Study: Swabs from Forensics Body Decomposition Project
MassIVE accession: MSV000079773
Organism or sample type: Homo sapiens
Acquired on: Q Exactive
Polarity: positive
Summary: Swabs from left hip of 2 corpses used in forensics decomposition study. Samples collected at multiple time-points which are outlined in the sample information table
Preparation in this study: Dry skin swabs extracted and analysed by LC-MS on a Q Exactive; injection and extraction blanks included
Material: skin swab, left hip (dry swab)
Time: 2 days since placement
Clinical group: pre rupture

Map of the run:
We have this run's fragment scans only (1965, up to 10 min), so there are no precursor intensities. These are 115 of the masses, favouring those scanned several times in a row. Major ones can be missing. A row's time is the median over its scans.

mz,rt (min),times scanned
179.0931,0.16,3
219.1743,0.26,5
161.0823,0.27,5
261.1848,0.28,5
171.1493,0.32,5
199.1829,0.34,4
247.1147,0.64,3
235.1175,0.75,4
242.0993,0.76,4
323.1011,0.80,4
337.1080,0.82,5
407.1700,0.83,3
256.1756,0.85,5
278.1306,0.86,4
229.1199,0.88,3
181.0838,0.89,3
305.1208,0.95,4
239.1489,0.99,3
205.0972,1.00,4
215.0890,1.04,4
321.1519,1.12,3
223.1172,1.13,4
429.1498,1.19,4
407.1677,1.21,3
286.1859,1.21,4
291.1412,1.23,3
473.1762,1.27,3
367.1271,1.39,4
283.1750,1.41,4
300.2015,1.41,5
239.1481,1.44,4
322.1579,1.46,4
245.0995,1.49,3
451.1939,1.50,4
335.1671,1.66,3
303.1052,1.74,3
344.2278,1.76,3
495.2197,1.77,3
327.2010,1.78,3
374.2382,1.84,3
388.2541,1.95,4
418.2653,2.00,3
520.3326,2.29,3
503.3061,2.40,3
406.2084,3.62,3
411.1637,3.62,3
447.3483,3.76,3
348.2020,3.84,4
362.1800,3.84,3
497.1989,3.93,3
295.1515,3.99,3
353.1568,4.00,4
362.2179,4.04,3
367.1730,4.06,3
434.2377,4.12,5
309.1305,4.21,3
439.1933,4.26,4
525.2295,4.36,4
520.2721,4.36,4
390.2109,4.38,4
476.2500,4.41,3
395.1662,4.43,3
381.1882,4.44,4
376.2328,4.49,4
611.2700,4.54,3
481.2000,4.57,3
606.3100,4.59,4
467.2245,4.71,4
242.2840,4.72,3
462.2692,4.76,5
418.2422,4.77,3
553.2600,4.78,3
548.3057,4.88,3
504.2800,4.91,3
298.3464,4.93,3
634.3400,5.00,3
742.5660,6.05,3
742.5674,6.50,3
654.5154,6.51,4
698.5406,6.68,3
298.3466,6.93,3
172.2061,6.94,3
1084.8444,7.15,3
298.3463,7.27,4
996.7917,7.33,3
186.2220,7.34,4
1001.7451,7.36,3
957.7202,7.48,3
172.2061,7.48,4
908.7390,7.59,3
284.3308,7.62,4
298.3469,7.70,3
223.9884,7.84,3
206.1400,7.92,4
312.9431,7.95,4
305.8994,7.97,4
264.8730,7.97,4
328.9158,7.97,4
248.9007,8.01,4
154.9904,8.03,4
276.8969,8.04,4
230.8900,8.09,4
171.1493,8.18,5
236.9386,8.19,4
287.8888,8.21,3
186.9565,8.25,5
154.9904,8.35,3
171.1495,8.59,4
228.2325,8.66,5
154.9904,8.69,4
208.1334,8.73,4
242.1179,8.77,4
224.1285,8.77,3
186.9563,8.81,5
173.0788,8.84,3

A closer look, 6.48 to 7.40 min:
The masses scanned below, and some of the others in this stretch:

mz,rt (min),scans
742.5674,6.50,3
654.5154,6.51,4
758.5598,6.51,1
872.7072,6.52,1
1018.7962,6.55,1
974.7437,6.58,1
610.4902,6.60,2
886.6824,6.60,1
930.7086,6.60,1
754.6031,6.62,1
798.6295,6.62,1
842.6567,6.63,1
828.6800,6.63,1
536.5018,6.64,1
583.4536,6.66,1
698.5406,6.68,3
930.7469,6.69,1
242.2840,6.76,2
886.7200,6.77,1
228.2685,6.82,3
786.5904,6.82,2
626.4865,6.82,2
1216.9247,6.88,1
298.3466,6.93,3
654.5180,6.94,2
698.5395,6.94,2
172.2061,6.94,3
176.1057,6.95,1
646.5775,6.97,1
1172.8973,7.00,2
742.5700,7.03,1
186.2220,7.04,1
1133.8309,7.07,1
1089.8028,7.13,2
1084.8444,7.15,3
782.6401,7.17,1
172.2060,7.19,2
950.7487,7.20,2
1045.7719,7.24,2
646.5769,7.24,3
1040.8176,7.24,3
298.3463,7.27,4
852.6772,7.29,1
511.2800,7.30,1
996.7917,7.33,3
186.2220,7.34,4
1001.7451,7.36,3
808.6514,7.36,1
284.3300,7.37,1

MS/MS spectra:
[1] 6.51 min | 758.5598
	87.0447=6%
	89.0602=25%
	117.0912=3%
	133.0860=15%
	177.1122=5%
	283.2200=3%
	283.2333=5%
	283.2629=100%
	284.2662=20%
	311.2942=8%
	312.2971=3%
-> [M+NH4]+ of C38H76O13; a weak lead is CCCCCCCCCCCCCCCC(=O)OCCOCCOCCOCCOCCOCCOCCOCCOCCOCCOCCO or something close to it.

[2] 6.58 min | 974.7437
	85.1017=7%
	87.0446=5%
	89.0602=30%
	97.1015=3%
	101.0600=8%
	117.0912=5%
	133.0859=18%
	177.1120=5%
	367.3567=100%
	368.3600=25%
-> Best formula C54H101O11P as [M+NH4]+; not identified further.

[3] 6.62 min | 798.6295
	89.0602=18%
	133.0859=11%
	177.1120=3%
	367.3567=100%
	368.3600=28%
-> Likely formula C42H84O12 ([M+NH4]+, ion C42H88NO12+). Likely class: Fatty Acyls.
Structure candidates for C42H84O12 [M+NH4]+, most likely first: CCCCCCCCCCCCCCCCCCCCCC(=O)OCCOCCOCCOCCOCCOCCOCCOCCOCCOCCO (in silico) 20%; not listed 80%

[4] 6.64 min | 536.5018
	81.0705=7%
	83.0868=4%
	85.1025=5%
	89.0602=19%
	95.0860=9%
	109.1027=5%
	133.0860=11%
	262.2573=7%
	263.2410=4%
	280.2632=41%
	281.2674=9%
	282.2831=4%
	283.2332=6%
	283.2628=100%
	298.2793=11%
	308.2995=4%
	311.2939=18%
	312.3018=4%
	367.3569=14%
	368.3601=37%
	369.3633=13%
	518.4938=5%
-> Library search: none. No confident formula. Low-mass fragments fit 95.0860 C7H11+, 89.0602 C4H9O2+, 81.0705 C6H9+. Possible markers: 89.0602 (polyethylene glycol unit).

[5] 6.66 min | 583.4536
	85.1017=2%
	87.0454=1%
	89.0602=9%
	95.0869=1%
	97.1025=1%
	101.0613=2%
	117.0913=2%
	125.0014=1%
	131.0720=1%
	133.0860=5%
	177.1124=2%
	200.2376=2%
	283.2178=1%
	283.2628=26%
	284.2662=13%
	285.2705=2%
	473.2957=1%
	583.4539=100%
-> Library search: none. No confident formula. Low-mass fragments fit 117.0913 C6H13O2+, 89.0602 C4H9O2+, 85.1017 C6H13+. Possible markers: 89.0602 (polyethylene glycol unit).

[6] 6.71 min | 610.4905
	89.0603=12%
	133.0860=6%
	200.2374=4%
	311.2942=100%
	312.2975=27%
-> [M+NH4]+ of C32H64O9; a weak lead is CCCCCCCCCCCCCCCCCC(=O)OCCOCCOCCOCCOCCOCCOCCO or something close to it. Likely class: Fatty Acyls.

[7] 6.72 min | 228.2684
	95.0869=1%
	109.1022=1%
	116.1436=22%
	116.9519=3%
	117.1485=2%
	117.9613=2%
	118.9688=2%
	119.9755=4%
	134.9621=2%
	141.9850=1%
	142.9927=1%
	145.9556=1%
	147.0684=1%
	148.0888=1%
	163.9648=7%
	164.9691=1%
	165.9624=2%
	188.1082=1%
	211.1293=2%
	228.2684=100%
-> Tentative composition C15H34N+.

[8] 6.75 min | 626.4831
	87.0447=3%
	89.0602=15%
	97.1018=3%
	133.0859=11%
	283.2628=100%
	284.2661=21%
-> Likely CCCCCCCCCCCCCCCC(=O)OCCOCCOCCOCCOCCOCCOCCOCCO or a close isomer (C32H64O10, [M+NH4]+). Likely class: Fatty Acyls.

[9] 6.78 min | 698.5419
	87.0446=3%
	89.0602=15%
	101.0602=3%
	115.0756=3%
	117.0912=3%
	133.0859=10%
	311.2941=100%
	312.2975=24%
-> Likely CCCCCCCCCCCCCCCCCC(=O)OCCOCCOCCOCCOCCOCCOCCOCCOCCO or a close isomer (C36H72O11, [M+NH4]+). Likely class: Fatty Acyls.

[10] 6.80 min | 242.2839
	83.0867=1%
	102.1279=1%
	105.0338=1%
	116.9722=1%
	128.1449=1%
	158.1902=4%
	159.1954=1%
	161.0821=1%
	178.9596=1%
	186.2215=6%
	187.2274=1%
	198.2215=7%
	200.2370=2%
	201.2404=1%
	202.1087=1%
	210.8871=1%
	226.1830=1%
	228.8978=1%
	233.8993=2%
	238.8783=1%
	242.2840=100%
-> The ion is C16H36N+. Likely class: Organonitrogen compounds. This scan alone may not settle the call.

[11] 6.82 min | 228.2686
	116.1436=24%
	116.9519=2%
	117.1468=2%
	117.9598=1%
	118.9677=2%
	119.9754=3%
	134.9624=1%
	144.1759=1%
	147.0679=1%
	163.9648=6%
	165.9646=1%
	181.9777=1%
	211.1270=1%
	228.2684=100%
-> Tentative composition C15H34N+. This scan alone may not settle the call.

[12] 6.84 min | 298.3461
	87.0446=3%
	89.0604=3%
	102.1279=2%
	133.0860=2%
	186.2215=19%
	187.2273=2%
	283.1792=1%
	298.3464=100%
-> Assigned product ions: 186.2215 C12H28N+, 102.1279 C6H16N+. Tentative composition C20H44N+. Likely class: Organonitrogen compounds.

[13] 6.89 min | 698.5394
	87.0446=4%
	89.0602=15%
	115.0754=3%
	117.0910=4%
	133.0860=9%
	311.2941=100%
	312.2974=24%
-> Assigned ions: 311.2941 C20H39O2+, 89.0602 C4H9O2+. Likely CCCCCCCCCCCCCCCCCC(=O)OCCOCCOCCOCCOCCOCCOCCOCCOCCO or a close isomer (C36H72O11, [M+NH4]+). Likely class: Fatty Acyls.

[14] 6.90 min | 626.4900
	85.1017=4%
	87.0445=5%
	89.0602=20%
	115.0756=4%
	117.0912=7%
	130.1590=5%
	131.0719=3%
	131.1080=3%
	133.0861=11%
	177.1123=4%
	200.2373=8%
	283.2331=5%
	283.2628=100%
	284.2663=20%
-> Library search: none. No confident formula. Low-mass fragments fit 130.1590 C8H20N+, 117.0912 C6H13O2+, 89.0602 C4H9O2+, 87.0445 C4H7O2+. Possible markers: 89.0602 (polyethylene glycol unit).

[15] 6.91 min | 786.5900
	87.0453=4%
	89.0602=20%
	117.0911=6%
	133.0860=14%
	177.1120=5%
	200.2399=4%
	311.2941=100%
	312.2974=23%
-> Assigned ions: 311.2941 C20H39O2+, 117.0911 C6H13O2+, 89.0602 C4H9O2+. [M+NH4]+ of C40H80O13; a weak lead is CCCCCCCCCCCCCCCCCC(=O)OCCOCCOCCOCCOCCOCCOCCOCCOCCOCCOCCO or something close to it. Likely class: Fatty Acyls.

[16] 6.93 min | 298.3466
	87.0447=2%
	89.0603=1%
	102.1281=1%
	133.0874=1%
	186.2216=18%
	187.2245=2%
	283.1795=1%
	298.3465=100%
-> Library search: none. Ranked ion formulas (unconfirmed): C20H44N+, score 0.64. Low-mass fragments fit 102.1281 C6H16N+.

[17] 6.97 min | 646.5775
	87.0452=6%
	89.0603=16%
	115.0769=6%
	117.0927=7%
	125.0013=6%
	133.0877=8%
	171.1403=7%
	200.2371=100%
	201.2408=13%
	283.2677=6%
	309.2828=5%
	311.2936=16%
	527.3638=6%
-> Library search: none. Ranked ion formulas (unconfirmed): C41H76NO4+, score 0.27. Low-mass fragments fit 89.0603 C4H9O2+. Possible markers: 89.0603 (polyethylene glycol unit).

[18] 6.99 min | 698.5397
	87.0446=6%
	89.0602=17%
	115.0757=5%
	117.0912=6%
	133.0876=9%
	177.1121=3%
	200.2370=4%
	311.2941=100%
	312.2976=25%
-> Fragment formulas: 311.2941 C20H39O2+, 117.0912 C6H13O2+, 115.0757 C6H11O2+, 89.0602 C4H9O2+, 87.0446 C4H7O2+. Likely CCCCCCCCCCCCCCCCCC(=O)OCCOCCOCCOCCOCCOCCOCCOCCOCCO or a close isomer (C36H72O11, [M+NH4]+). Likely class: Fatty Acyls.

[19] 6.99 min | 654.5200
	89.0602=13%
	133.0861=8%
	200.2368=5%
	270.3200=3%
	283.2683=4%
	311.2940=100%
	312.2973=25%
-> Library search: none. Ranked ion formulas (unconfirmed): C40H68N3O4+, score 0.10. Low-mass fragments fit 89.0602 C4H9O2+.

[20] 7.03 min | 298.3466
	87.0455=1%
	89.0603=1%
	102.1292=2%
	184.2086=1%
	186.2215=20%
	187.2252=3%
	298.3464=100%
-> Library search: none. Ranked ion formulas (unconfirmed): C20H44N+, score 0.62.

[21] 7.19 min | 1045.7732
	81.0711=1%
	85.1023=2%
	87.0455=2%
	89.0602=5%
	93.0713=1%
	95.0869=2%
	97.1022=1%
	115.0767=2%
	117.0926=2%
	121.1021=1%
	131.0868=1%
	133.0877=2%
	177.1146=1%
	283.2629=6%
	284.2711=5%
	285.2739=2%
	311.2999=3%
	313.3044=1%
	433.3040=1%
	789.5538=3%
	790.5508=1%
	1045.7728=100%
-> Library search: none. No confident formula. Low-mass fragments fit 121.1021 C9H13+, 89.0602 C4H9O2+. Possible markers: 89.0602 (polyethylene glycol unit).

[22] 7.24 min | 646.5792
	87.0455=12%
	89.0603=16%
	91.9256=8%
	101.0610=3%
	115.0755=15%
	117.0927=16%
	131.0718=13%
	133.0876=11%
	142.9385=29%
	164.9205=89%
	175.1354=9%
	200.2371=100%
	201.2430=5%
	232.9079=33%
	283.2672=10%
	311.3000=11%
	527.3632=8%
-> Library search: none. No confident formula. Low-mass fragments fit 115.0755 C6H11O2+, 89.0603 C4H9O2+. Possible markers: 89.0603 (polyethylene glycol unit).

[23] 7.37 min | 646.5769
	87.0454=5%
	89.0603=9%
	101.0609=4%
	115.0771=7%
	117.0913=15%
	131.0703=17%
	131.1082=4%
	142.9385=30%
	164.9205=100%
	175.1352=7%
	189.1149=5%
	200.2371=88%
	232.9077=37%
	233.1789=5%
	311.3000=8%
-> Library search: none. No confident formula. Low-mass fragments fit 117.0913 C6H13O2+, 89.0603 C4H9O2+.

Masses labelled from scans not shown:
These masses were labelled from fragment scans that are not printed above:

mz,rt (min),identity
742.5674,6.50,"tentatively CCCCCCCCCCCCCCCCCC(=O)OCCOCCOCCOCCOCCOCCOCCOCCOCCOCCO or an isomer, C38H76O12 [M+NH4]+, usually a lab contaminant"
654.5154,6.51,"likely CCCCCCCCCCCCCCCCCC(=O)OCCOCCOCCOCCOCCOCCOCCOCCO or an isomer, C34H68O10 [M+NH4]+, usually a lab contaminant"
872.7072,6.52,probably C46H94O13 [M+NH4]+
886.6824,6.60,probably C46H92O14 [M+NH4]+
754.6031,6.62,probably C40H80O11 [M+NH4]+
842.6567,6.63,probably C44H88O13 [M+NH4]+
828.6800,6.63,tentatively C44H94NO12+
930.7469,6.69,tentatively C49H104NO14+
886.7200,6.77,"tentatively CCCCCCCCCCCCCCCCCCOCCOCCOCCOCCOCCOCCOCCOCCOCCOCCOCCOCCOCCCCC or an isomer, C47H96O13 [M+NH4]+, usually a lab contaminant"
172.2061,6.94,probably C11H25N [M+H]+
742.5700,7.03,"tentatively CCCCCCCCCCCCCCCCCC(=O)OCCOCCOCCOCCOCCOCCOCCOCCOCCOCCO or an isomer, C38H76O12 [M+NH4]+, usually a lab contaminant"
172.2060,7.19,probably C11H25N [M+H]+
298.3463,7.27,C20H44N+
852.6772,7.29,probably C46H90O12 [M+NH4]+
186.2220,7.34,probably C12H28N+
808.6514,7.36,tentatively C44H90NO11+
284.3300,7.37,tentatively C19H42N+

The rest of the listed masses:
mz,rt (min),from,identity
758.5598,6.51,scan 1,"tentatively CCCCCCCCCCCCCCCC(=O)OCCOCCOCCOCCOCCOCCOCCOCCOCCOCCOCCO or an isomer, C38H76O13 [M+NH4]+, usually a lab contaminant"
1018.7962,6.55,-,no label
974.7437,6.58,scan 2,probably C54H101O11P [M+NH4]+
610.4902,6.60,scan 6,"tentatively CCCCCCCCCCCCCCCCCC(=O)OCCOCCOCCOCCOCCOCCOCCO or an isomer, C32H64O9 [M+NH4]+, usually a lab contaminant"
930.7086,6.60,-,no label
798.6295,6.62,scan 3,probably C42H84O12 [M+NH4]+
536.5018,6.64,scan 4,no label
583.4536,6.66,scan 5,no label
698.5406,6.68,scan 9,"likely CCCCCCCCCCCCCCCCCC(=O)OCCOCCOCCOCCOCCOCCOCCOCCOCCO or an isomer, C36H72O11 [M+NH4]+, usually a lab contaminant"
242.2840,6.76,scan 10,probably C16H36N+
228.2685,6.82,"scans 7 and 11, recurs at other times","tentatively C15H34N+ (perhaps background, or a peak's tail)"
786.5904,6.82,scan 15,"tentatively CCCCCCCCCCCCCCCCCC(=O)OCCOCCOCCOCCOCCOCCOCCOCCOCCOCCOCCO or an isomer, C40H80O13 [M+NH4]+, usually a lab contaminant"
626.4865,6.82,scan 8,"likely CCCCCCCCCCCCCCCC(=O)OCCOCCOCCOCCOCCOCCOCCOCCO or an isomer, C32H64O10 [M+NH4]+, usually a lab contaminant"
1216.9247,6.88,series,"likely a PEG-type polymer or detergent, in a series 44.026 Da apart in neutral mass"
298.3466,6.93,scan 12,tentatively C20H44N+
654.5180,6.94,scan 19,no label
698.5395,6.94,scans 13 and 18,"likely CCCCCCCCCCCCCCCCCC(=O)OCCOCCOCCOCCOCCOCCOCCOCCOCCO or an isomer, C36H72O11 [M+NH4]+, usually a lab contaminant"
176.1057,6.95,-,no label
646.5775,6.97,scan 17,no label
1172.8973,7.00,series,"likely a PEG-type polymer or detergent, in a series 44.026 Da apart in neutral mass"
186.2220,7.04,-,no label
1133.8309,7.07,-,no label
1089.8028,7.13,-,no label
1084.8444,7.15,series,"likely a PEG-type polymer or detergent, in a series 44.026 Da apart in neutral mass"
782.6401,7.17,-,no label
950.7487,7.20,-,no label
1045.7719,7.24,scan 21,no label
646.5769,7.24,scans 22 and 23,no label
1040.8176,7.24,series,"likely a PEG-type polymer or detergent, in a series 44.026 Da apart in neutral mass"
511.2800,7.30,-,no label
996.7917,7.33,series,"likely a PEG-type polymer or detergent, in a series 44.026 Da apart in neutral mass"
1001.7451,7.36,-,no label